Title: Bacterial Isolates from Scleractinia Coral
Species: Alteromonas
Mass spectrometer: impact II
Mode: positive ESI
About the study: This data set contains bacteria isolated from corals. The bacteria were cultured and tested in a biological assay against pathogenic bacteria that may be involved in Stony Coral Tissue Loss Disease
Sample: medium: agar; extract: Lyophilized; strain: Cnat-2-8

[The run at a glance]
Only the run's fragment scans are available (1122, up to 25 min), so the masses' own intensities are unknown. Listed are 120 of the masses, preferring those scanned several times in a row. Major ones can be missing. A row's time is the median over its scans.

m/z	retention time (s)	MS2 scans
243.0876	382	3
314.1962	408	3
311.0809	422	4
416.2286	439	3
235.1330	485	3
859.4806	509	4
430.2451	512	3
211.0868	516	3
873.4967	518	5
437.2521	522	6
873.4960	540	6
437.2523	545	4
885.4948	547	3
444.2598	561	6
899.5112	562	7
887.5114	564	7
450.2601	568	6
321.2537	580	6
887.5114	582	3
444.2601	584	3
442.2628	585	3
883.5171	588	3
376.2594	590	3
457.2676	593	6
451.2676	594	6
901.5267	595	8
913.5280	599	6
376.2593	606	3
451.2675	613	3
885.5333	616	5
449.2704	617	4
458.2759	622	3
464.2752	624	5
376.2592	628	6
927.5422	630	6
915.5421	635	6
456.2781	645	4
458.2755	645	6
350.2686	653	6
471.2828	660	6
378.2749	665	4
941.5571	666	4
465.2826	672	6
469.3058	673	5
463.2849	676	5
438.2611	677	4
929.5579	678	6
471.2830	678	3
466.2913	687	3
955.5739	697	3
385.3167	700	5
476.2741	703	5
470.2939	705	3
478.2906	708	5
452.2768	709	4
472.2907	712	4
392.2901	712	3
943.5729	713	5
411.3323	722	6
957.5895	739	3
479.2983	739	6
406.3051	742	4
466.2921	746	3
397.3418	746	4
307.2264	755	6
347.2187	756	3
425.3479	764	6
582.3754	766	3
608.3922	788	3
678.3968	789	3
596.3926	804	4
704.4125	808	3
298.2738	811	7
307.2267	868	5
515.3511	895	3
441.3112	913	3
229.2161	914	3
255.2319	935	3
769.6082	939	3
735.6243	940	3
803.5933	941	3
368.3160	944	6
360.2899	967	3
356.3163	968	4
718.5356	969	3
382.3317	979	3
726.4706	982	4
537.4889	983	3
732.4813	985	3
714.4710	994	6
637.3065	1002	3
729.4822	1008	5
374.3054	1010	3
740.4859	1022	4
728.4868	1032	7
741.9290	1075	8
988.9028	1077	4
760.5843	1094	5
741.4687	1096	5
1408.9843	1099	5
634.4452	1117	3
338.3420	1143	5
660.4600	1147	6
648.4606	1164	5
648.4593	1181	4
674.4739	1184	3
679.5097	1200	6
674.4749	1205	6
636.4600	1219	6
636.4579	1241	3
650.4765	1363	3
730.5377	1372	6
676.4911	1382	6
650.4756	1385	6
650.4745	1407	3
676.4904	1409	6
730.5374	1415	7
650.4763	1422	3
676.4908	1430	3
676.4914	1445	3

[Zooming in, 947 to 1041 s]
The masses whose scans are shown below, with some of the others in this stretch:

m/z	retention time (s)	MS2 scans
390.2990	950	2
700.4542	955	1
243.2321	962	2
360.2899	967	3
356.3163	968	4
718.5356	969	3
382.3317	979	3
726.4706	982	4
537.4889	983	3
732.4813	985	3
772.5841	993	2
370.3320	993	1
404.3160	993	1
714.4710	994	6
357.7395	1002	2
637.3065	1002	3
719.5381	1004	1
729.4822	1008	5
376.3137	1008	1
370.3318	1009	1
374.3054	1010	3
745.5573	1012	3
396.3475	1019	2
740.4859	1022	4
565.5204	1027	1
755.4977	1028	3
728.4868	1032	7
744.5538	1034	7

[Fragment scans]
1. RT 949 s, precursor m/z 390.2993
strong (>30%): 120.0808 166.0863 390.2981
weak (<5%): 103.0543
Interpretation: [M+H]+ of C24H39NO3; probably Phe-C15:0, CCCCCCCCCCCCCCC(=O)NC(Cc1ccccc1)C(=O)O or a near isomer. Confidence 0.86.

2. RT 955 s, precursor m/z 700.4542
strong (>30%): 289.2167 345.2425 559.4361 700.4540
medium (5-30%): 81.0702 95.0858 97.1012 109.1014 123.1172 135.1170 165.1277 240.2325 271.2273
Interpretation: Likely the lipid PE 32:4;O (C37H66NO9P, [M+H]+). Confidence 0.76.

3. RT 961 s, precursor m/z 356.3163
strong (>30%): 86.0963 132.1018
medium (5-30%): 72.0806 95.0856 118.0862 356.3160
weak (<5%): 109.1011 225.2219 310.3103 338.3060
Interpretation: Marker ions: 86.0963 leucine/isoleucine immonium. Level 2: C21H41NO3 | [M+H]+ | CCCCCCCCCCCCCCC(=O)NC(CC(C)C)C(=O)O Chain isomers are possible.

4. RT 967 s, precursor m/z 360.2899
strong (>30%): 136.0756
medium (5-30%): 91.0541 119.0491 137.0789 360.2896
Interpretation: Composition C23H38NO2+; not identified further. Confidence 1.00. Likely class: Phenols.

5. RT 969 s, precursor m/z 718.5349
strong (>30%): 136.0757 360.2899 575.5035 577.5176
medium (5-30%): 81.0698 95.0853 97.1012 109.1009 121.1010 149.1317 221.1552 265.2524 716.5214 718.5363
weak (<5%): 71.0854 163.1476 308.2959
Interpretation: A weak lead: PE 34:1, C39H76NO8P, [M+H]+. Confidence 0.58.

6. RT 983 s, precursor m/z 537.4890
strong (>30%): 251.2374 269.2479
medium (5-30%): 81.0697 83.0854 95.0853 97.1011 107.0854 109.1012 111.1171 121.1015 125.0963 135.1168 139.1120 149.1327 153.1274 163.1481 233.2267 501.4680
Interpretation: Composition C34H65O4+; not identified further. Confidence 1.00.

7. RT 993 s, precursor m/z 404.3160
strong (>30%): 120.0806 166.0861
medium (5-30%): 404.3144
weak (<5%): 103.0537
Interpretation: Peaks explained: 166.0861 C9H12NO2+, 120.0806 C8H10N+. [M+H]+ of C25H41NO3; probably Phe-C16:0, CCCCCCCCCCCCCCCC(=O)NC(Cc1ccccc1)C(=O)O or a near isomer. Confidence 0.83.

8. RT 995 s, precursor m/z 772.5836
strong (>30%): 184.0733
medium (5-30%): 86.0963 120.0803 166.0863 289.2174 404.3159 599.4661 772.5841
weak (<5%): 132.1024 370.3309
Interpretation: Best ion formula, uncertain: C43H83NO8P+. Confidence 0.85.

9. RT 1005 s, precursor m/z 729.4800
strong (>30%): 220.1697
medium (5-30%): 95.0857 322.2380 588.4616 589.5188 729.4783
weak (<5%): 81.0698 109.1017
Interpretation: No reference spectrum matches. Candidate ion formulas, none certain: C40H65N4O8+ 0.09. Precursor loses C2H8NO4P to 588.4616. Fragments with one fitting formula: 95.0857 C7H11+.

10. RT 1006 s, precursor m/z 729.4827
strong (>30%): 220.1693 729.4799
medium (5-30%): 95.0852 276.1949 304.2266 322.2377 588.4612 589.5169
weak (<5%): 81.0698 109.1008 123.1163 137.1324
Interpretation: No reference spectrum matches. Formula: undetermined. Precursor loses C2H8NO4P to 588.4612. Fragments with one fitting formula: 95.0852 C7H11+.

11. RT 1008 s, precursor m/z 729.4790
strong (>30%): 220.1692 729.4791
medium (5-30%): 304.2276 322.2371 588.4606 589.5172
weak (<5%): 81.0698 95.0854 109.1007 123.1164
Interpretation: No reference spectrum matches. Candidate ion formulas, none certain: C36H71N2NaO9P+ 0.12. Precursor loses C2H8NO4P to 588.4606.

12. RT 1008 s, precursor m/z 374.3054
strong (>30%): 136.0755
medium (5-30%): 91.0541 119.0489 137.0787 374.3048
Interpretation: Peaks explained: 136.0755 C8H10NO+, 119.0489 C8H7O+, 91.0541 C7H7+. C24H40NO2+; most likely C24H39NO2 as [M+H]+. No structure assigned. Confidence 0.85.
Chance of each structure for C24H39NO2 [M+H]+:
- N-[(E)-2-(4-hydroxyphenyl)ethenyl]hexadecanamide, CCCCCCCCCCCCCCCC(=O)NC=Cc1ccc(O)cc1: 0.32
- none of these: 0.68

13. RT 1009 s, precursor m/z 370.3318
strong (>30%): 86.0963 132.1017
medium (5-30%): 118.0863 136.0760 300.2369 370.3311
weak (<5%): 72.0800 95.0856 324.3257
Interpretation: Fragments: 132.1017 C6H14NO2+, 86.0963 C5H12N+. C22H44NO3+; most likely C22H43NO3 as [M+H]+. No structure assigned. Confidence 0.98.

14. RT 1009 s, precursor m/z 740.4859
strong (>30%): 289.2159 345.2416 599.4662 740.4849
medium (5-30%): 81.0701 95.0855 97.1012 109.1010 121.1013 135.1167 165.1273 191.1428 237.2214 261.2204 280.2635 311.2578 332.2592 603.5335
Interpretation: Best ion formula, uncertain: C40H71NO9P+.

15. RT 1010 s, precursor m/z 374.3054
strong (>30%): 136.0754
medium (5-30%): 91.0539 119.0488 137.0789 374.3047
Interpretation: Composition C24H40NO2+; not identified further. Confidence 1.00.

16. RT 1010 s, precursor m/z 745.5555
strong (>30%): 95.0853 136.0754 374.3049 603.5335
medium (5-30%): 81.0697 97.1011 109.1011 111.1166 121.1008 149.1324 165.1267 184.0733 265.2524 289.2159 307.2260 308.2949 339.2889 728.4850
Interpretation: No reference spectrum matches. Formula: undetermined. Fragments with one fitting formula: 136.0754 C8H10NO+, 109.1011 C8H13+, 97.1011 C7H13+, 95.0853 C7H11+, 81.0697 C6H9+. Commonly read as 136.0754 (tyrosine immonium), though other structures fit.

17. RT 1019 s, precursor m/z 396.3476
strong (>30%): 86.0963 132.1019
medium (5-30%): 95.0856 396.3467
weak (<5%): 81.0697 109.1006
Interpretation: Assigned product ions: 132.1019 C6H14NO2+, 95.0856 C7H11+, 86.0963 C5H12N+. FA 18:1 amide of leucine, C24H45NO3, [M+H]+ (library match). Double-bond position and branching are not determined.

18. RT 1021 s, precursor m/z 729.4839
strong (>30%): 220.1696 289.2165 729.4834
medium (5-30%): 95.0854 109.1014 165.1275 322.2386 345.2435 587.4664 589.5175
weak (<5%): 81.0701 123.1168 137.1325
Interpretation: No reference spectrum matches. Formula: undetermined. Fragments with one fitting formula: 165.1275 C11H17O+, 109.1014 C8H13+, 95.0854 C7H11+.

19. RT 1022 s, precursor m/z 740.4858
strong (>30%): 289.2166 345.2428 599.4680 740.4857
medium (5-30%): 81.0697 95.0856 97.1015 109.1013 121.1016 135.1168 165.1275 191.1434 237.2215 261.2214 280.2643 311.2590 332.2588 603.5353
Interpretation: Fragments: 345.2428 C22H33O3+, 289.2166 C19H29O2+. Best ion formula, uncertain: C40H71NO9P+. Confidence 0.61.

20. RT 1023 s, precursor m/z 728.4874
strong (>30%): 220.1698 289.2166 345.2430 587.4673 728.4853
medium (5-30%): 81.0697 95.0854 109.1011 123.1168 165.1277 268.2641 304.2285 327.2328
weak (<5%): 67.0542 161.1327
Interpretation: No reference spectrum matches. Formula: undetermined. Precursor loses C2H8NO4P to 587.4673. Fragments with one fitting formula: 165.1277 C11H17O+, 123.1168 C9H15+, 109.1011 C8H13+, 95.0854 C7H11+, 81.0697 C6H9+.

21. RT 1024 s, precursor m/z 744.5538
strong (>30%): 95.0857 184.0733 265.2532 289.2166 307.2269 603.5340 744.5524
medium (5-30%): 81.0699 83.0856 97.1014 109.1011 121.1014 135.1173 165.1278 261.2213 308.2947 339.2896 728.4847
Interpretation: Peaks explained: 603.5340 C39H71O4+, 307.2269 C19H31O3+, 289.2166 C19H29O2+, 184.0733 C5H15NO4P+, 109.1011 C8H13+, 95.0857 C7H11+. Composition C41H79NO8P+; not identified further. Confidence 1.00.

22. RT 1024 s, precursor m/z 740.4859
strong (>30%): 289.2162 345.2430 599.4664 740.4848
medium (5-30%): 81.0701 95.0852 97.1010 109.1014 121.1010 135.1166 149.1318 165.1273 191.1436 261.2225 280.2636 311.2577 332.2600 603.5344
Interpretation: Best ion formula, uncertain: C40H71NO9P+.

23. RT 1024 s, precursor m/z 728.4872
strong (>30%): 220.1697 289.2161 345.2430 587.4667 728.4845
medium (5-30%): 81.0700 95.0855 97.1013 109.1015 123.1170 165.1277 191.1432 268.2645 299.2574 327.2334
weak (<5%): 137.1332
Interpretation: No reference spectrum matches. Candidate ion formulas, none certain: C46H66NO6+ 0.09. Precursor loses C2H8NO4P to 587.4667. Fragments with one fitting formula: 165.1277 C11H17O+, 123.1170 C9H15+, 109.1015 C8H13+, 95.0855 C7H11+, 81.0700 C6H9+.

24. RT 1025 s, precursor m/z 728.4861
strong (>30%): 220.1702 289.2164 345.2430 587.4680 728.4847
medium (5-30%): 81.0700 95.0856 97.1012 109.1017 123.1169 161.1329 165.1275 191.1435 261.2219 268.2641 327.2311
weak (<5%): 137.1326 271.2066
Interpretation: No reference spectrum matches. Formula: undetermined. Fragments with one fitting formula: 165.1275 C11H17O+, 123.1169 C9H15+, 97.1012 C7H13+, 95.0856 C7H11+, 81.0700 C6H9+.

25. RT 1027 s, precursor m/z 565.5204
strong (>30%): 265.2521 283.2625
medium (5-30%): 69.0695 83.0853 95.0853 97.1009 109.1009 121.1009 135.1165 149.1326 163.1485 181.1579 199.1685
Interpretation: Assigned product ions: 283.2625 C18H35O2+, 265.2521 C18H33O+, 97.1009 C7H13+, 95.0853 C7H11+. Composition C36H69O4+; not identified further. Confidence 1.00.

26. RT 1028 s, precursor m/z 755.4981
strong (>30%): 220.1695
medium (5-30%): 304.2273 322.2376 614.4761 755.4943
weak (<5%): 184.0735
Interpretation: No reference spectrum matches. Candidate ion formulas, none certain: C40H72N2O9P+ 0.10.

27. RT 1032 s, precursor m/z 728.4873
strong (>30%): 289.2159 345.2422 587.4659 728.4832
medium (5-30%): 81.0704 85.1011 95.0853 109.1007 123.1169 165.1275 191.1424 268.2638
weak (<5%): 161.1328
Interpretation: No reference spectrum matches. Candidate ion formulas, none certain: C39H71NO9P+ 0.27. Precursor loses C2H8NO4P to 587.4659. Fragments with one fitting formula: 165.1275 C11H17O+, 123.1169 C9H15+, 109.1007 C8H13+, 95.0853 C7H11+, 85.1011 C6H13+.

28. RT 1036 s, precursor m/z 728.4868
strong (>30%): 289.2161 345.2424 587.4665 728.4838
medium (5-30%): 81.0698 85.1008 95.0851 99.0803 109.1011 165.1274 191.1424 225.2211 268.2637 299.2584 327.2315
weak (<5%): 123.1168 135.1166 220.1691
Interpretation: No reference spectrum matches. Candidate ion formulas, none certain: C39H71NO9P+ 0.62. If right, neutral C39H70NO9P, [M+H]+. Assuming C39H71NO9P+: fragments: 587.4665 C37H63O5+, 345.2424 C22H33O3+, 289.2161 C19H29O2+. Precursor loses C2H8NO4P to 587.4665.

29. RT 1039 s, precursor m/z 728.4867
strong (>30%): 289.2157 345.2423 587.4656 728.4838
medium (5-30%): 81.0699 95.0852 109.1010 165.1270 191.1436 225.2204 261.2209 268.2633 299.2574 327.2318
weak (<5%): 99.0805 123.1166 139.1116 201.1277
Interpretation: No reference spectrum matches. Candidate ion formulas, none certain: C39H71NO9P+ 0.66. If right, neutral C39H70NO9P, [M+H]+. Assuming C39H71NO9P+: peaks explained: 587.4656 C37H63O5+, 289.2157 C19H29O2+. Precursor loses C2H8NO4P to 587.4656.

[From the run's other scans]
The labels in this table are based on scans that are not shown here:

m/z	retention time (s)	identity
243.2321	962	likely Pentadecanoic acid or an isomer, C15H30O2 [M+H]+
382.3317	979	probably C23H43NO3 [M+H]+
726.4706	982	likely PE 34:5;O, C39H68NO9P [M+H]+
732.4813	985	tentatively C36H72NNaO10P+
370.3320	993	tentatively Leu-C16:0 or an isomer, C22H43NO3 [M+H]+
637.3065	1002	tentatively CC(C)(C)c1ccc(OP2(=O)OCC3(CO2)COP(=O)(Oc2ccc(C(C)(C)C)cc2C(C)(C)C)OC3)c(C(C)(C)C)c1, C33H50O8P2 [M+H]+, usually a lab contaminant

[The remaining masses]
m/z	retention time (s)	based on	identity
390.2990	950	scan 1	likely Phe-C15:0 or an isomer, C24H39NO3 [M+H]+
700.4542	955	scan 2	likely PE 32:4;O, C37H66NO9P [M+H]+
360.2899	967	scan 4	C23H38NO2+
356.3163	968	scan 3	putatively CCCCCCCCCCCCCCC(=O)NC(CC(C)C)C(=O)O or an isomer, C21H41NO3 [M+H]+
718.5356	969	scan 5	tentatively PE 34:1, C39H76NO8P [M+H]+
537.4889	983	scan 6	C34H65O4+
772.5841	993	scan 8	tentatively C43H83NO8P+
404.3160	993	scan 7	likely Phe-C16:0 or an isomer, C25H41NO3 [M+H]+
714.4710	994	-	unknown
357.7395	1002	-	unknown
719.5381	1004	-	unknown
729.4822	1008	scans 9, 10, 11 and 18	unknown
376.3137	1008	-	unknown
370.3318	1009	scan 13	probably C22H43NO3 [M+H]+
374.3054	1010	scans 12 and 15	probably C24H39NO2 [M+H]+
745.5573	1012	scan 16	unknown
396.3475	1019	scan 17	putatively FA 18:1 amide of leucine, C24H45NO3 [M+H]+
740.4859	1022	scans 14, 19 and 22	tentatively C40H71NO9P+
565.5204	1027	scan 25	C36H69O4+
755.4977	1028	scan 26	unknown
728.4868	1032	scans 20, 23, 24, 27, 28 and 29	unknown
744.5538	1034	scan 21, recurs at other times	C41H79NO8P+ (perhaps background, or a peak's tail)